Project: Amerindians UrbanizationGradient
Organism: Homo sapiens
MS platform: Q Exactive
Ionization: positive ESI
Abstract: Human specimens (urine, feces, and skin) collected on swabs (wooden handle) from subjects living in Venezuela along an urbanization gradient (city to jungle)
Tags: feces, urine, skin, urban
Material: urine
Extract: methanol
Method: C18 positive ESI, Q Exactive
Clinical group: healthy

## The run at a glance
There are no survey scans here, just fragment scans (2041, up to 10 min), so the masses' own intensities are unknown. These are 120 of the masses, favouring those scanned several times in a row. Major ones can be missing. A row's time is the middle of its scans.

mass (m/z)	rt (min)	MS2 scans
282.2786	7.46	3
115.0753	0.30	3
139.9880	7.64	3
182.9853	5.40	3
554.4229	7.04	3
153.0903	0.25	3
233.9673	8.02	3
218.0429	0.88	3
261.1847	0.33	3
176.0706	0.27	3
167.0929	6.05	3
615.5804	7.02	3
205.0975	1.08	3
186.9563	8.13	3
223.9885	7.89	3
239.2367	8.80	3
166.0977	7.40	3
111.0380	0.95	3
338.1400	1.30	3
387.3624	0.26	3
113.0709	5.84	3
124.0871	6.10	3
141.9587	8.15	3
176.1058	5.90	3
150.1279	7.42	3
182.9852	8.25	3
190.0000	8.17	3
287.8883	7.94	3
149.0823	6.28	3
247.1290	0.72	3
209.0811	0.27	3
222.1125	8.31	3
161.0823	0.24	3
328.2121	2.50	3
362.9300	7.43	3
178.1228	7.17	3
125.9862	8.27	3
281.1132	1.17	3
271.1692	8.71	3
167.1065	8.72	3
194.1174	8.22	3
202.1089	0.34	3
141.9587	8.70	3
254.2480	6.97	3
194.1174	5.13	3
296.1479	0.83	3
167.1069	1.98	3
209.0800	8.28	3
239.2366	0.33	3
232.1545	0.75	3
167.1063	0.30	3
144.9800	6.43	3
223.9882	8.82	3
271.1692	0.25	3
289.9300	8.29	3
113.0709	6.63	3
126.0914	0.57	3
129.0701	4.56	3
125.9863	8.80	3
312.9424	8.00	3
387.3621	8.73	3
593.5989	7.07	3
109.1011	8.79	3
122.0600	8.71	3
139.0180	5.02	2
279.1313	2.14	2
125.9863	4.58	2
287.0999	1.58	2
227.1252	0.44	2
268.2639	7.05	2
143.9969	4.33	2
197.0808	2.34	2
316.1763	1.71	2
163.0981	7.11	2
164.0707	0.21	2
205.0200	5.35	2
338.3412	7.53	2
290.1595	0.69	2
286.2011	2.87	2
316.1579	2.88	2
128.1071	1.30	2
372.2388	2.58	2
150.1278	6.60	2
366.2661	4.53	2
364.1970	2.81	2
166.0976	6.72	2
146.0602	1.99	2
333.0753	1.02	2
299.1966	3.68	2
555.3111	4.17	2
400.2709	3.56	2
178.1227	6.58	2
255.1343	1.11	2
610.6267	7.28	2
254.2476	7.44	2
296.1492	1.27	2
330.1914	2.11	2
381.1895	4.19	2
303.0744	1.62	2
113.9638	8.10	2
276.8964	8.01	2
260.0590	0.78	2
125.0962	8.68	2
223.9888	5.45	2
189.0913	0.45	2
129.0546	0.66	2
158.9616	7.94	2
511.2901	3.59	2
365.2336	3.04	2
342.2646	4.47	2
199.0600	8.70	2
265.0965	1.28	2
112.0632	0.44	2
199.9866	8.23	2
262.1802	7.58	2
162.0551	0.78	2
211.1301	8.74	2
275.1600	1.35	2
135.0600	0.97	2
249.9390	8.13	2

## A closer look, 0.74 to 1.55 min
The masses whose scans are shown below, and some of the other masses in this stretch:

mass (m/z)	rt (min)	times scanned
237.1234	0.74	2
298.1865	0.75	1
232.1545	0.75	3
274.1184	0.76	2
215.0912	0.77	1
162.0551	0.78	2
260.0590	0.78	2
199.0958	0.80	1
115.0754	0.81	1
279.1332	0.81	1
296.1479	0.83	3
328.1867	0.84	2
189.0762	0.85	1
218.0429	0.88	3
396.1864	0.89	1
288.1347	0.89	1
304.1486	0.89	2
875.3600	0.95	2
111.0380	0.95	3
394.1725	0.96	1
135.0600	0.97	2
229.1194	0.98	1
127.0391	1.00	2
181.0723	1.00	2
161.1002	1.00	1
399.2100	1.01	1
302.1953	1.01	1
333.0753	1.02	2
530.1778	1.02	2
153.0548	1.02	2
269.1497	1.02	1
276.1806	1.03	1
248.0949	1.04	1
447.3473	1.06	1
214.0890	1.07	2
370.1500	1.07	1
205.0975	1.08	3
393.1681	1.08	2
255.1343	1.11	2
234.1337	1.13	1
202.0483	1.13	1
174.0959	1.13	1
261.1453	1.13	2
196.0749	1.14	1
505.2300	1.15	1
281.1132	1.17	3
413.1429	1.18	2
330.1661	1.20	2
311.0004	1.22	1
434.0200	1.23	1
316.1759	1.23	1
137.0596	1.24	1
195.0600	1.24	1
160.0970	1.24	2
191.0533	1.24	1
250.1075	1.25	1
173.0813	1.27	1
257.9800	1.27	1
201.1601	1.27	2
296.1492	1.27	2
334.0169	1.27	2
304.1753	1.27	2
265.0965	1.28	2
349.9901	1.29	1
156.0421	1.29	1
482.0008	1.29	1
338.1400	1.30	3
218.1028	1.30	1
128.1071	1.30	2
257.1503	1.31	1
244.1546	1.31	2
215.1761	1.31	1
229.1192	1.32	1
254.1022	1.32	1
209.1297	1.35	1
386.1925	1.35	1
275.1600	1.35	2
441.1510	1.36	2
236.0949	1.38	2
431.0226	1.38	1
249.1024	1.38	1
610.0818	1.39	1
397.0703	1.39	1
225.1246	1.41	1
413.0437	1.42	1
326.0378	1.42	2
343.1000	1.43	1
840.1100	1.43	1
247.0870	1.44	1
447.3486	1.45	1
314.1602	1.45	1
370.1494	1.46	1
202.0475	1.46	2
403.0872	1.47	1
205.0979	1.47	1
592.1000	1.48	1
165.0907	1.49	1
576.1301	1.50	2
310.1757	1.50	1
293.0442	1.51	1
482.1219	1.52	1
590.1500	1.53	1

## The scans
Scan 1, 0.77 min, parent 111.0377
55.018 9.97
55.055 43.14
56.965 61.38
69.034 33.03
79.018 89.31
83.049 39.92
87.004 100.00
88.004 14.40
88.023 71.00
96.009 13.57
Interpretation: No annotation.

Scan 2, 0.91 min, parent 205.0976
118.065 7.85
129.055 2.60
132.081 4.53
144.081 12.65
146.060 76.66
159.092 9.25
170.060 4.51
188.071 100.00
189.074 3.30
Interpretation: Level 2: Tryptophan | C11H12N2O2 | [M+H]+ | OC(=O)C(N)Cc1c[nH]c2ccccc12 Alternative with the same formula: O=C(O)CNCc1c[nH]c2ccccc12. (Organoheterocyclic compounds / Indoles and derivatives).
Peak assignments: 118.065 = C8H8N+ (loss of C3H5NO2) | 132.081 = C9H10N+ (loss of C2H3NO2) | 144.081 = C10H10N+ (loss of CH3NO2) | 146.060 = C9H8NO+ (loss of C2H5NO) | 159.092 = C10H11N2+ (loss of CH2O2) | 170.060 = C11H8NO+ (loss of H2O + NH3) | 188.071 = C11H10NO2+ (loss of NH3)

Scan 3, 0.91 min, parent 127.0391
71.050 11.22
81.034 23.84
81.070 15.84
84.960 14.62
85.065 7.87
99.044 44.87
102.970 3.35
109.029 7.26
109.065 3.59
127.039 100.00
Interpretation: Composition C6H7O3+; not identified further.
Peak assignments: 71.050 = C4H7O+ (loss of C2O2) | 81.034 = C5H5O+ (loss of CH2O2) | 99.044 = C5H7O2+ (loss of CO) | 109.029 = C6H5O2+ (loss of H2O) | 127.039 = precursor

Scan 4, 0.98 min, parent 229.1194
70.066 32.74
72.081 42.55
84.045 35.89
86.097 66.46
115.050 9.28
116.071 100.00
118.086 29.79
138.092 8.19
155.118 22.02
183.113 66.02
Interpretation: Ion C10H17N2O4+, likely [M+H]+ of C10H16N2O4; structure open. Likely class: Carboxylic acids and derivatives.
Ranked candidates for C10H16N2O4 [M+H]+: Pyroglutamylvaline, CC(C)C(NC(=O)C1CCC(=O)N1)C(=O)O 24% | Hydroxyprolyl-Proline, O=C(O)C1CCCN1C(=O)C1CC(O)CN1 3% | CC(C)C(N)C(=O)N1C(=O)CCC1C(=O)O 3% | not listed 70%
Peak assignments: 70.066 = C4H8N+ (loss of C6H9NO4) | 72.081 = C4H10N+ (loss of C6H7NO4) | 84.045 = C4H6NO+ (loss of C6H11NO3) | 86.097 = C5H12N+ (loss of C5H5NO4) | 115.050 = C4H7N2O2+ (loss of C6H10O2) | 116.071 = C5H10NO2+ (loss of C5H7NO2) | 118.086 = C5H12NO2+ (loss of C5H5NO2) | 138.092 = C8H12NO+ (loss of C2H5NO3) | 155.118 = C8H15N2O+ (loss of C2H2O3) | 183.113 = C9H15N2O2+ (loss of CH2O2)

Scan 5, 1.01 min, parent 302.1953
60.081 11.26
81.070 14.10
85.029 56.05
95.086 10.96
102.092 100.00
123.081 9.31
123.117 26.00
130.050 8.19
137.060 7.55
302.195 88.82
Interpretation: [M+H]+ of CAR 8:1;O, C15H27NO5 (rule-based lipid annotation). Only the carbons, unsaturation and extra oxygens of the chain are known.
Peak assignments: 60.081 = C3H10N+ | 81.070 = C6H9+ | 85.029 = C4H5O2+ | 95.086 = C7H11+ | 102.092 = C5H12NO+ | 123.081 = C8H11O+ (loss of C7H17NO4) | 123.117 = C9H15+ (loss of C6H13NO5) | 130.050 = C5H8NO3+ (loss of C10H20O2) | 137.060 = C8H9O2+ | 302.195 = precursor

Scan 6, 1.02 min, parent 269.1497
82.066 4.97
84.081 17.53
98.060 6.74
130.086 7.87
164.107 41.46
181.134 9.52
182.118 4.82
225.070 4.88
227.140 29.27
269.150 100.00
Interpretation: Ion C13H21N2O4+, likely [M+H]+ of C13H20N2O4; structure open. Likely class: Carboxylic acids and derivatives.
Ranked candidates for C13H20N2O4 [M+H]+: CC(=O)NC(CCCCNCc1ccco1)C(=O)O 12% | C#CCCC(=O)NCCCCC(NC(C)=O)C(=O)O (in silico) 9% | not listed 79%
Peak assignments: 82.066 = C5H8N+ (loss of C8H13NO4) | 84.081 = C5H10N+ (loss of C8H11NO4) | 98.060 = C5H8NO+ (loss of C8H13NO3) | 130.086 = C6H12NO2+ (loss of C7H9NO2) | 164.107 = C10H14NO+ (loss of C3H7NO3) | 181.134 = C10H17N2O+ (loss of C3H4O3) | 182.118 = C10H16NO2+ (loss of C3H5NO2) | 227.140 = C11H19N2O3+ (loss of C2H2O) | 269.150 = precursor

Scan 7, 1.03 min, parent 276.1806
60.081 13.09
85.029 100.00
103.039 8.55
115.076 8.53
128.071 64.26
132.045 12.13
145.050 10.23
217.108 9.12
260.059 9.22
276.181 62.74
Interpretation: Lipid: CAR 6:0;O (C13H25NO5, [M+H]+). Only the carbons, unsaturation and extra oxygens of the chain are known.
Peak assignments: 60.081 = C3H10N+ | 85.029 = C4H5O2+ (loss of C9H21NO3) | 103.039 = C4H7O3+ (loss of C9H19NO2) | 115.076 = C6H11O2+ (loss of C7H15NO3) | 128.071 = C6H10NO2+ (loss of C7H16O3) | 132.045 = C8H6NO+ | 145.050 = C6H9O4+ (loss of C7H17NO) | 217.108 = C10H17O5+ (loss of C3H9N) | 276.181 = precursor

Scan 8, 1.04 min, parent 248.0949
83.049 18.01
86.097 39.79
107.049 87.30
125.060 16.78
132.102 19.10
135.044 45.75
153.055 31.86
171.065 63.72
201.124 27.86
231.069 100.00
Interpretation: Composition C10H18NO4S+; not identified further.
Peak assignments: 83.049 = C5H7O+ (loss of C5H11NO3S) | 107.049 = C7H7O+ | 125.060 = C7H9O2+ (loss of C3H9NO2S) | 135.044 = C8H7O2+ | 153.055 = C8H9O3+ | 171.065 = C8H11O4+ (loss of C2H7NS) | 231.069 = C10H15O4S+ (loss of NH3)

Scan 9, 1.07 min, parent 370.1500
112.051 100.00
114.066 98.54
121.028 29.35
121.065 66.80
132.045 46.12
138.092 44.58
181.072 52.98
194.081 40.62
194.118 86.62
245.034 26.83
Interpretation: Ion C17H24NO8+, likely [M+H]+ of C17H23NO8; structure open. Likely class: Organooxygen compounds. A better scan would help confirm this.
Ranked candidates for C17H23NO8 [M+H]+: CCC(=O)NCCc1ccc(OC2OC(C(=O)O)C(O)C(O)C2O)cc1 (in silico) 20% | not listed 80%
Peak assignments: 121.028 = C7H5O2+ | 121.065 = C8H9O+ | 132.045 = C8H6NO+ | 138.092 = C8H12NO+ | 194.081 = C10H12NO3+ (loss of C7H12O5) | 194.118 = C11H16NO2+ (loss of C6H8O6)

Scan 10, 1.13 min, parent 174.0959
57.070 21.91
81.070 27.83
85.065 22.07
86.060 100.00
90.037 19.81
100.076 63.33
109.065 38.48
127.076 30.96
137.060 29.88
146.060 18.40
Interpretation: Fragments with one fitting formula: 86.060 C4H8NO+, 85.065 C5H9O+, 81.070 C6H9+, 57.070 C4H9+.

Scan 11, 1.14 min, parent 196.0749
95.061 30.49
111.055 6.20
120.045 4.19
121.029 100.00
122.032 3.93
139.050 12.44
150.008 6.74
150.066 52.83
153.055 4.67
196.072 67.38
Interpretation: Not annotated.

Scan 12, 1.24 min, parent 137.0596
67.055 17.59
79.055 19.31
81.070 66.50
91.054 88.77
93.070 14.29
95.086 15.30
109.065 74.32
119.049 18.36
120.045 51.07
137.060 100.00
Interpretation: Ion C8H9O2+, likely [M+H]+ of C8H8O2; structure open.
Ranked candidates for C8H8O2 [M+H]+: 4-ethylcyclohexa-3,5-diene-1,2-dione, CCC1=CC(=O)C(=O)C=C1 5% | 3-ethylcyclohexa-3,5-diene-1,2-dione, CCC1=CC=CC(=O)C1=O 5% | 2,6-Dimethylbenzoquinone, CC1=CC(=O)C=C(C)C1=O 4% | not listed 86%
Peak assignments: 67.055 = C5H7+ (loss of C3H2O2) | 79.055 = C6H7+ (loss of C2H2O2) | 81.070 = C6H9+ (loss of C2O2) | 91.054 = C7H7+ (loss of CH2O2) | 93.070 = C7H9+ (loss of CO2) | 109.065 = C7H9O+ (loss of CO) | 119.049 = C8H7O+ (loss of H2O) | 137.060 = precursor

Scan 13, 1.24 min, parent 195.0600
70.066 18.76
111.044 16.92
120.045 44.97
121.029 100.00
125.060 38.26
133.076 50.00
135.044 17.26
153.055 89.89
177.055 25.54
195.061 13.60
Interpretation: Fragments with one fitting formula: 133.076 C8H9N2+, 70.066 C4H8N+. Commonly read as 70.066 (proline immonium), though other structures fit.

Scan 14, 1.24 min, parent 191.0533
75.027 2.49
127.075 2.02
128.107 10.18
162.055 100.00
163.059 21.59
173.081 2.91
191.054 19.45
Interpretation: Likely Kynurenic acid, O=C(O)c1cc(=O)c2ccccc2[nH]1 (C10H7NO3, [M+H]+). What was isolated is the M+1 isotope of that ion.

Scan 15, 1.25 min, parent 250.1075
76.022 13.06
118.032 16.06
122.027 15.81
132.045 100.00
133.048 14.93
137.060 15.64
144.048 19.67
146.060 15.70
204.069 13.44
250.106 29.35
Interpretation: Composition C13H16NO4+; not identified further. A better scan would help confirm this.
Peak assignments: 132.045 = C8H6NO+ (loss of C5H10O3) | 137.060 = C8H9O2+ (loss of C5H7NO2) | 146.060 = C9H8NO+ (loss of C4H8O3) | 250.106 = precursor

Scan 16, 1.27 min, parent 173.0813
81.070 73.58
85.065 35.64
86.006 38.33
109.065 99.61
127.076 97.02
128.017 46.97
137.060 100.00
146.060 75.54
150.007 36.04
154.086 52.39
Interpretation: Losses from the precursor: 2 H2O to 137.060, CH2O2 to 127.076, CH2O2 + H2O to 109.065. Fragments with one fitting formula: 109.065 C7H9O+, 85.065 C5H9O+, 81.070 C6H9+.

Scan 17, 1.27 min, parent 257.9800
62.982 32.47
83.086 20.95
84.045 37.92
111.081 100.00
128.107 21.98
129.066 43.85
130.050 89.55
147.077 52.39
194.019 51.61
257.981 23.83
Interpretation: Not annotated.

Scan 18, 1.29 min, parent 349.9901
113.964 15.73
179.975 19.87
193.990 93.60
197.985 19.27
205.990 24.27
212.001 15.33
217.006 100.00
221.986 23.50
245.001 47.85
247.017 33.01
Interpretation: Ranked ion formulas (unconfirmed): C13H8N3O5S2+, score 0.59. Top candidate: [M+H]+ of C13H7N3O5S2. Under C13H8N3O5S2+: assigned product ions: 247.017 C11H7N2O3S+, 197.985 C7H4NO4S+, 113.964 C3NO2S+.

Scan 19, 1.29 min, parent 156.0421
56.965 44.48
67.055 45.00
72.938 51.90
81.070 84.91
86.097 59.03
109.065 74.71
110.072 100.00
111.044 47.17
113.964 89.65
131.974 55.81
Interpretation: Composition C8H7NNaO+; not identified further. Another ion of the same compound would help confirm this. Some main peaks are unassigned, so the spectrum may be mixed.

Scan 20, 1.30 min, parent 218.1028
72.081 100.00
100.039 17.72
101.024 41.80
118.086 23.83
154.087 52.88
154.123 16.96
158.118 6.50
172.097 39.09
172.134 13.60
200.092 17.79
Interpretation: Tentatively 2-(3-carboxypropanoylamino)-3-methylbutanoic acid, CC(C)C(NC(=O)CCC(=O)O)C(=O)O (C9H15NO5, [M+H]+). Likely class: Carboxylic acids and derivatives.
Ranked candidates for C9H15NO5 [M+H]+: 2-(3-carboxypropanoylamino)-3-methylbutanoic acid, CC(C)C(NC(=O)CCC(=O)O)C(=O)O 68% | N-(3-carboxypropanoyl)-norvaline, CCCC(NC(=O)CCC(=O)O)C(=O)O 4% | not listed 28%
Peak assignments: 72.081 = C4H10N+ (loss of C5H6O5) | 100.039 = C4H6NO2+ (loss of C5H10O3) | 101.024 = C4H5O3+ (loss of C5H11NO2) | 118.086 = C5H12NO2+ (loss of C4H4O3) | 154.087 = C8H12NO2+ (loss of CH2O2 + H2O) | 172.097 = C8H14NO3+ (loss of CH2O2) | 200.092 = C9H14NO4+ (loss of H2O)

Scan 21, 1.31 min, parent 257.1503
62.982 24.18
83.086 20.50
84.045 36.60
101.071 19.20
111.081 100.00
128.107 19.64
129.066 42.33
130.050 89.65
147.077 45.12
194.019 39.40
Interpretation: Ion C12H21N2O4+, likely [M+H]+ of C12H20N2O4; structure open. Likely class: Carboxylic acids and derivatives.
Ranked candidates for C12H20N2O4 [M+H]+: N(2)-[(2E)-3-methylhex-2-enoyl]-glutamine, CCCC(C)=CC(=O)NC(CCC(N)=O)C(=O)O 17% | 5-amino-2-(hept-2-enoylamino)-5-oxopentanoic acid, CCCCC=CC(=O)NC(CCC(N)=O)C(=O)O (in silico) 6% | not listed 77%
Peak assignments: 83.086 = C6H11+ (loss of C6H10N2O4) | 84.045 = C4H6NO+ (loss of C8H15NO3) | 101.071 = C4H9N2O+ (loss of C8H12O3) | 111.081 = C7H11O+ (loss of C5H10N2O3) | 128.107 = C7H14NO+ (loss of C5H7NO3) | 129.066 = C5H9N2O2+ (loss of C7H12O2) | 130.050 = C5H8NO3+ (loss of C7H13NO) | 147.077 = C5H11N2O3+ (loss of C7H10O)

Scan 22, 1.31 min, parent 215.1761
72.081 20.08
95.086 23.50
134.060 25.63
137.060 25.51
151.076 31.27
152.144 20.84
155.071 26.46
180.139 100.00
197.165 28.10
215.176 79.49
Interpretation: Ion C11H23N2O2+, likely [M+H]+ of C11H22N2O2; structure open.
Peak assignments: 72.081 = C4H10N+ (loss of C7H13NO2) | 95.086 = C7H11+ (loss of C4H12N2O2) | 152.144 = C10H18N+ (loss of CH5NO2) | 180.139 = C11H18NO+ (loss of H2O + NH3) | 197.165 = C11H21N2O+ (loss of H2O) | 215.176 = precursor

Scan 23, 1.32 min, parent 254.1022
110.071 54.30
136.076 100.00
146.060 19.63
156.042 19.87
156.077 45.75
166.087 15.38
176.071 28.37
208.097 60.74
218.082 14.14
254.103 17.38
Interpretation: Ion C12H16NO5+, likely [M+H]+ of C12H15NO5; structure open. A better scan would help confirm this.
Peak assignments: 136.076 = C8H10NO+ (loss of C4H6O4) | 146.060 = C9H8NO+ (loss of C3H8O4) | 156.042 = C7H8O4+• | 166.087 = C9H12NO2+ (loss of C3H4O3) | 176.071 = C10H10NO2+ (loss of C2H6O3) | 208.097 = C11H14NO3+ (loss of CH2O2) | 218.082 = C12H12NO3+ (loss of 2 H2O) | 254.103 = precursor

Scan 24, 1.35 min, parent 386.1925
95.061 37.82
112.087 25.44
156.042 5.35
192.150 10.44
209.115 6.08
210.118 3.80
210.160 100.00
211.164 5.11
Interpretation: Ion C17H28N3O7+, likely [M+H]+ of C17H27N3O7; structure open. Likely class: Organooxygen compounds.
Ranked candidates for C17H27N3O7 [M+H]+: CCCCCC(=O)NCCc1cncn1C1OC(C(=O)O)C(O)C(O)C1O (in silico) 21% | not listed 79%
Peak assignments: 95.061 = C5H7N2+ | 112.087 = C5H10N3+ | 192.150 = C11H18N3+ (loss of C6H10O7) | 210.160 = C11H20N3O+ (loss of C6H8O6)

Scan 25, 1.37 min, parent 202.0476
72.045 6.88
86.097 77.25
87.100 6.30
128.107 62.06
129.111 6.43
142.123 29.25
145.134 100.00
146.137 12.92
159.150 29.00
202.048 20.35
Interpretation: Ion formula probably C9H9NNaO3+. Another ion of the same compound would help confirm this. Some main peaks are unassigned, so the spectrum may be mixed.

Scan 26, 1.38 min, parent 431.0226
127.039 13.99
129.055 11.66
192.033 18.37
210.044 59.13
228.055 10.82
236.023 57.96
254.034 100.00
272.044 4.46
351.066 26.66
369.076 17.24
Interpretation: Losses from the precursor: SO3 to 351.066. Ranked ion formulas (unconfirmed): C15H15N2O9S2+, score 0.20.

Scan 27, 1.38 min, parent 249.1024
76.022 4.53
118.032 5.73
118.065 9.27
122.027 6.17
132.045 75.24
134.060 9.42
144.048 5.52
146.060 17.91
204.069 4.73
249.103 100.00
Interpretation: Ion C16H13N2O+, likely [M+H]+ of C16H12N2O; structure open. Likely class: Indoles and derivatives.
Ranked candidates for C16H12N2O [M+H]+: 2-(1H-indol-3-yl)-1,2-dihydroindol-3-one, O=C1c2ccccc2NC1c1c[nH]c2ccccc12 33% | 3-(1H-indol-3-yl)-1,3-dihydroindol-2-one, OC1=Nc2ccccc2C1c1c[nH]c2ccccc12 (in silico) 4% | 2-(1H-indol-3-ylmethylideneamino)benzaldehyde, O=Cc1ccccc1N=Cc1c[nH]c2ccccc12 4% | not listed 59%
Peak assignments: 118.065 = C8H8N+ (loss of C8H5NO) | 132.045 = C8H6NO+ (loss of C8H7N) | 134.060 = C8H8NO+ (loss of C8H5N) | 146.060 = C9H8NO+ (loss of C7H5N) | 249.103 = precursor

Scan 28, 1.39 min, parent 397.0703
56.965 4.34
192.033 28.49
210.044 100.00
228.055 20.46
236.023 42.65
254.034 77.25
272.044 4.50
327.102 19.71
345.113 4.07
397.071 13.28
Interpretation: Ranked ion formulas (unconfirmed): C16H17N2O8S+, score 0.54. Top candidate: [M+H]+ of C16H16N2O8S. Under C16H17N2O8S+: assigned product ions: 254.034 C7H12NO7S+, 236.023 C7H10NO6S+, 210.044 C6H12NO5S+, 192.033 C6H10NO4S+.

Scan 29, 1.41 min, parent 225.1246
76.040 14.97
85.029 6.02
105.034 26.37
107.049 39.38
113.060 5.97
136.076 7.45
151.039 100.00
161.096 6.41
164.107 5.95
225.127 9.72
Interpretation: Ion formula probably C11H17N2O3+. A better scan would help confirm this.
Peak assignments: 76.040 = C2H6NO2+ (loss of C9H11NO) | 85.029 = C4H5O2+ (loss of C7H12N2O) | 105.034 = C7H5O+ (loss of C4H12N2O2) | 107.049 = C7H7O+ (loss of C4H10N2O2) | 113.060 = C6H9O2+ (loss of C5H8N2O) | 136.076 = C8H10NO+ (loss of C3H7NO2) | 151.039 = C8H7O3+ (loss of C3H10N2) | 164.107 = C10H14NO+ (loss of CH3NO2)

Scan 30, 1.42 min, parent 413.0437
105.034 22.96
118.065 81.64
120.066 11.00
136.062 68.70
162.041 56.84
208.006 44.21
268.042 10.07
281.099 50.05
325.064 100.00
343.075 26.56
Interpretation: Fragments with one fitting formula: 120.066 C4H10NO3+, 118.065 C8H8N+.

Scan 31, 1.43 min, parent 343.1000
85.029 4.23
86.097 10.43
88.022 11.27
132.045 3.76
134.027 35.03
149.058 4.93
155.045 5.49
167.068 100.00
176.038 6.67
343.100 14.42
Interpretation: Losses from the precursor: C6H8O6 to 167.068. Fragments with one fitting formula: 155.045 C6H7N2O3+, 86.097 C5H12N+.

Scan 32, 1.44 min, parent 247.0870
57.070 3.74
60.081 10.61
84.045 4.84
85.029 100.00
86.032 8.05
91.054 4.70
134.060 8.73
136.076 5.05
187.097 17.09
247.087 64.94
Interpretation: Composition C16H11N2O+; not identified further. Another ion of the same compound would help confirm this. Some main peaks are unassigned, so the spectrum may be mixed.

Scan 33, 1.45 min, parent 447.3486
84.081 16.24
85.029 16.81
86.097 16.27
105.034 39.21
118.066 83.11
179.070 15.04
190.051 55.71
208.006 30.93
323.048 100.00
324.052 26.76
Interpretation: Fragments with one fitting formula: 118.066 C8H8N+, 86.097 C5H12N+, 85.029 C4H5O2+, 84.081 C5H10N+. Commonly read as 86.097 (leucine or isoleucine immonium), 84.081 (lysine or pipecolate immonium), though other structures fit.

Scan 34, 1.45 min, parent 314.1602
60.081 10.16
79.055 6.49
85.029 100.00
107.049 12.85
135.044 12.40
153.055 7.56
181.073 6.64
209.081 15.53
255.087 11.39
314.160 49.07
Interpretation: Ion C15H24NO6+, likely [M+H]+ of C15H23NO6; structure open. Likely class: Fatty Acyls.
Peak assignments: 60.081 = C3H10N+ | 79.055 = C6H7+ | 85.029 = C4H5O2+ | 107.049 = C7H7O+ | 135.044 = C8H7O2+ (loss of C7H17NO4) | 153.055 = C8H9O3+ (loss of C7H15NO3) | 209.081 = C11H13O4+ (loss of C4H11NO2) | 255.087 = C12H15O6+ (loss of C3H9N) | 314.160 = precursor

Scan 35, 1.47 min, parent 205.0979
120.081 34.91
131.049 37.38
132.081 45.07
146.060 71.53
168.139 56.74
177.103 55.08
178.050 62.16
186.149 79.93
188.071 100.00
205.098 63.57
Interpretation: Ion C11H13N2O2+, likely [M+H]+ of C11H12N2O2; structure open.
Ranked candidates: Tryptophan, NC(Cc1c[nH]c2ccccc12)C(=O)O as [M+H]+ 8% | Glycyl-phenylalanine, NCC(=O)NC(Cc1ccccc1)C(=O)O as [M+H-H2O]+ 5% | not listed 87%
Peak assignments: 120.081 = C8H10N+ (loss of C3H3NO2) | 131.049 = C9H7O+ (loss of C2H6N2O) | 132.081 = C9H10N+ (loss of C2H3NO2) | 146.060 = C9H8NO+ (loss of C2H5NO) | 177.103 = C10H13N2O+ (loss of CO) | 188.071 = C11H10NO2+ (loss of NH3) | 205.098 = precursor

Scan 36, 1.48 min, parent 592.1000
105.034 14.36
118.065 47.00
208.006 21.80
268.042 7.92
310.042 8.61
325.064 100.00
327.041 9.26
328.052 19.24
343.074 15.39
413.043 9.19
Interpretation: Fragments with one fitting formula: 118.065 C8H8N+. Ranked ion formulas (unconfirmed): C22H26NO16S+, score 0.25.

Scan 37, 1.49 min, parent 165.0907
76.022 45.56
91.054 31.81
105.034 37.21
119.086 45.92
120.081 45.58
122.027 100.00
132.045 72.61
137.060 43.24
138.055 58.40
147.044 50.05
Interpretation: Losses from the precursor: C2H4 to 137.060, CH2O2 to 119.086. Fragments with one fitting formula: 120.081 C8H10N+, 119.086 C9H11+, 91.054 C7H7+. Commonly read as 120.081 (phenylalanine immonium), 91.054 (benzyl or tropylium), though other structures fit.

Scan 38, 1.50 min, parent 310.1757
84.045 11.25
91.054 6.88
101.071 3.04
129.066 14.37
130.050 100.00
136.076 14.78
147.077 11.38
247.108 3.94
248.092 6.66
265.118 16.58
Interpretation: Ion formula probably C15H24N3O4+. Likely class: Carboxylic acids and derivatives.
Peak assignments: 84.045 = C4H6NO+ | 91.054 = C7H7+ | 129.066 = C5H9N2O2+ (loss of C10H15NO2) | 130.050 = C5H8NO3+ (loss of C10H16N2O) | 136.076 = C8H10NO+ (loss of C7H14N2O3) | 147.077 = C5H11N2O3+ (loss of C10H13NO) | 265.118 = C13H17N2O4+ (loss of C2H7N)

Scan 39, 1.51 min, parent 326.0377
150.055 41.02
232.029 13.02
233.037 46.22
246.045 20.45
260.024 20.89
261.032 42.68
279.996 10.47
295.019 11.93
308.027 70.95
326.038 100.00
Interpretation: Likely Urothion, CSc1c(C(O)CO)sc2nc3nc(N)[nH]c(=O)c3nc12 (C11H11N5O3S2, [M+H]+).
Ranked candidates for C11H11N5O3S2 [M+H]+: Urothion, CSc1c(C(O)CO)sc2nc3nc(N)[nH]c(=O)c3nc12 77% | not listed 23%
Peak assignments: 150.055 = C8H8NO2+ (loss of C3H4N4OS2) | 232.029 = C9H6N5OS+ (loss of C2H6O2S) | 246.045 = C10H8N5OS+ (loss of CH4O2S) | 260.024 = C10H6N5O2S+ | 261.032 = C10H7N5O2S+• | 279.996 = C9H6N5O2S2+ (loss of C2H6O) | 295.019 = C10H9N5O2S2+• | 308.027 = C11H10N5O2S2+ (loss of H2O) | 326.038 = precursor

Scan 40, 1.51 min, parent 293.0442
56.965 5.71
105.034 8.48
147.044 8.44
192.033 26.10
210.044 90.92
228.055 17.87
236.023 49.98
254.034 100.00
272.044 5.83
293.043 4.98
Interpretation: Probably not a sample metabolite as such: calcium adduct ion, CaC11H13N2O5+.

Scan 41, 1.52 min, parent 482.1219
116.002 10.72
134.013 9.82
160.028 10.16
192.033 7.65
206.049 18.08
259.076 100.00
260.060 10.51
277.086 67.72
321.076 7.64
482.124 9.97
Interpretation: Ranked ion formulas (unconfirmed): C21H25NO10P+, score 0.67. Under C21H25NO10P+: assigned product ions: 321.076 C19H13O5+, 277.086 C18H13O3+, 259.076 C18H11O2+.

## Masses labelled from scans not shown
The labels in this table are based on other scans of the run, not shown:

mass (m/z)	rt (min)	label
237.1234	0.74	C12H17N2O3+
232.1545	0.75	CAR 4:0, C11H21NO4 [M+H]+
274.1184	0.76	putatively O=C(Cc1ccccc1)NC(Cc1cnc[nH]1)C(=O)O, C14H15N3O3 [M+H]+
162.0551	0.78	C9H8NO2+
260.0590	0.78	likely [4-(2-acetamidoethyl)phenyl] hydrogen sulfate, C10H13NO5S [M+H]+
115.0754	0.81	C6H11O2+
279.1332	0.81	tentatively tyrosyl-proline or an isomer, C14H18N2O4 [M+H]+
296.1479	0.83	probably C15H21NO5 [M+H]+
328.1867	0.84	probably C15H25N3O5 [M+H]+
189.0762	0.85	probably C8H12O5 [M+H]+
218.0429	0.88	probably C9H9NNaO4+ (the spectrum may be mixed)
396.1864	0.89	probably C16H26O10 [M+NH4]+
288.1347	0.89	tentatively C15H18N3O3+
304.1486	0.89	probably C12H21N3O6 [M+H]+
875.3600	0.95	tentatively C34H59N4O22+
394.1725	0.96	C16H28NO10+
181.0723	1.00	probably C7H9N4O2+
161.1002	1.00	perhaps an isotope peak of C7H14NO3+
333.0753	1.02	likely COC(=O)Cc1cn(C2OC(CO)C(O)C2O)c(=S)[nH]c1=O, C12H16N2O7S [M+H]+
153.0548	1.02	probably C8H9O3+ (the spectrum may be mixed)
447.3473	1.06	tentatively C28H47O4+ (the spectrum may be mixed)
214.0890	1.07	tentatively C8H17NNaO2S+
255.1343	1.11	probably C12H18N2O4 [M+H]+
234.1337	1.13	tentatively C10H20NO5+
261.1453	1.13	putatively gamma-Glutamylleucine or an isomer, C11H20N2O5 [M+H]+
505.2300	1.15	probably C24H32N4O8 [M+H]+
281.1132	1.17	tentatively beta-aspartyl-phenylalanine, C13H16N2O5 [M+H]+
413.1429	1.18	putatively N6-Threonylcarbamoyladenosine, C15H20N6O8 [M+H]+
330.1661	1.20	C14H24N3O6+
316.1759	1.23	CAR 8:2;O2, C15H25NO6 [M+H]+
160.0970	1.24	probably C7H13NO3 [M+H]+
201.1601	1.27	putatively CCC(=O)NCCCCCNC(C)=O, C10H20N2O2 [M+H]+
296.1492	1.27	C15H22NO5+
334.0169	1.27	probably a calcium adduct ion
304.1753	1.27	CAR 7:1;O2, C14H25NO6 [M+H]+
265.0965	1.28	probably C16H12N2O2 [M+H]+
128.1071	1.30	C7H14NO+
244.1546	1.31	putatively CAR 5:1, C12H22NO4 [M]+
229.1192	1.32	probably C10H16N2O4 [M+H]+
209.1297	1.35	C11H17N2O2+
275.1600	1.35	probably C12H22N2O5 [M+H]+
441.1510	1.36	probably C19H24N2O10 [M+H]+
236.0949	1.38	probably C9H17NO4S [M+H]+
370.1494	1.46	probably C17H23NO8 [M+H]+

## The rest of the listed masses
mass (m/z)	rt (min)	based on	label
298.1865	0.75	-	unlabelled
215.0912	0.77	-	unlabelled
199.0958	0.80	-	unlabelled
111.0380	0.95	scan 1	unlabelled
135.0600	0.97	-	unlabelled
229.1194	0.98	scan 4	probably C10H16N2O4 [M+H]+
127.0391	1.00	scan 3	C6H7O3+
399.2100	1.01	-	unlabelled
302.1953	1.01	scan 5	CAR 8:1;O, C15H27NO5 [M+H]+
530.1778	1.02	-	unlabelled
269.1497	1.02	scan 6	probably C13H20N2O4 [M+H]+
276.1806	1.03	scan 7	CAR 6:0;O, C13H25NO5 [M+H]+
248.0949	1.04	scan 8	C10H18NO4S+
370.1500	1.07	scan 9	probably C17H23NO8 [M+H]+
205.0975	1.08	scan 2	putatively Tryptophan or an isomer, C11H12N2O2 [M+H]+
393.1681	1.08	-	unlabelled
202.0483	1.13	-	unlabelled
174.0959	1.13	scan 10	unlabelled
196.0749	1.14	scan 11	unlabelled
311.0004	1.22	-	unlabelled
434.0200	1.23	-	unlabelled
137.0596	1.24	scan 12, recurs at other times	probably C8H8O2 [M+H]+ (perhaps background, or a peak's tail)
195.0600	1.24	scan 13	unlabelled
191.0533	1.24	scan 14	perhaps an isotope peak of C10H8NO3+
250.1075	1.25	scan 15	probably C13H16NO4+
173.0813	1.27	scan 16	unlabelled
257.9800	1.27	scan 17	unlabelled
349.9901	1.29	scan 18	unlabelled
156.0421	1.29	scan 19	probably C8H7NNaO+ (the spectrum may be mixed)
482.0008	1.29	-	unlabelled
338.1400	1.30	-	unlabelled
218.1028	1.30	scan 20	tentatively 2-(3-carboxypropanoylamino)-3-methylbutanoic acid, C9H15NO5 [M+H]+
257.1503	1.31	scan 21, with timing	probably [M+H-H2O]+ of the molecule that gives 275.1600 (C12H22N2O5)
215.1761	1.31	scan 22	probably C11H22N2O2 [M+H]+
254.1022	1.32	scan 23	probably C12H15NO5 [M+H]+
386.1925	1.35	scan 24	probably C17H27N3O7 [M+H]+
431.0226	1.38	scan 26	unlabelled
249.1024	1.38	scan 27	probably C16H12N2O [M+H]+
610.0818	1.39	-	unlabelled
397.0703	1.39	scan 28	unlabelled
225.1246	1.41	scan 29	tentatively C11H17N2O3+
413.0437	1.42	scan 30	unlabelled
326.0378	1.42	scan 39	likely Urothion, C11H11N5O3S2 [M+H]+
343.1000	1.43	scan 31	unlabelled
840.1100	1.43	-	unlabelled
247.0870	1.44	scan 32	probably C16H11N2O+ (the spectrum may be mixed)
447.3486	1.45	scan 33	unlabelled
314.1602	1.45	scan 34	probably C15H23NO6 [M+H]+
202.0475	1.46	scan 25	tentatively C9H9NNaO3+ (the spectrum may be mixed)
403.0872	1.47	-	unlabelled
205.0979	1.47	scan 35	probably C11H12N2O2 [M+H]+
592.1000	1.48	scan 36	unlabelled
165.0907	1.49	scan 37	unlabelled
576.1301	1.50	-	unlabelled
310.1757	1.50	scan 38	tentatively C15H24N3O4+
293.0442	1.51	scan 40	probably a calcium adduct ion
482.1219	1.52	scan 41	unlabelled
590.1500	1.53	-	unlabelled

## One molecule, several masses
- At 1.35 min, 2 masses probably come from one molecule, C12H22N2O5: 275.1600 [M+H]+ and 257.1503 [M+H-H2O]+.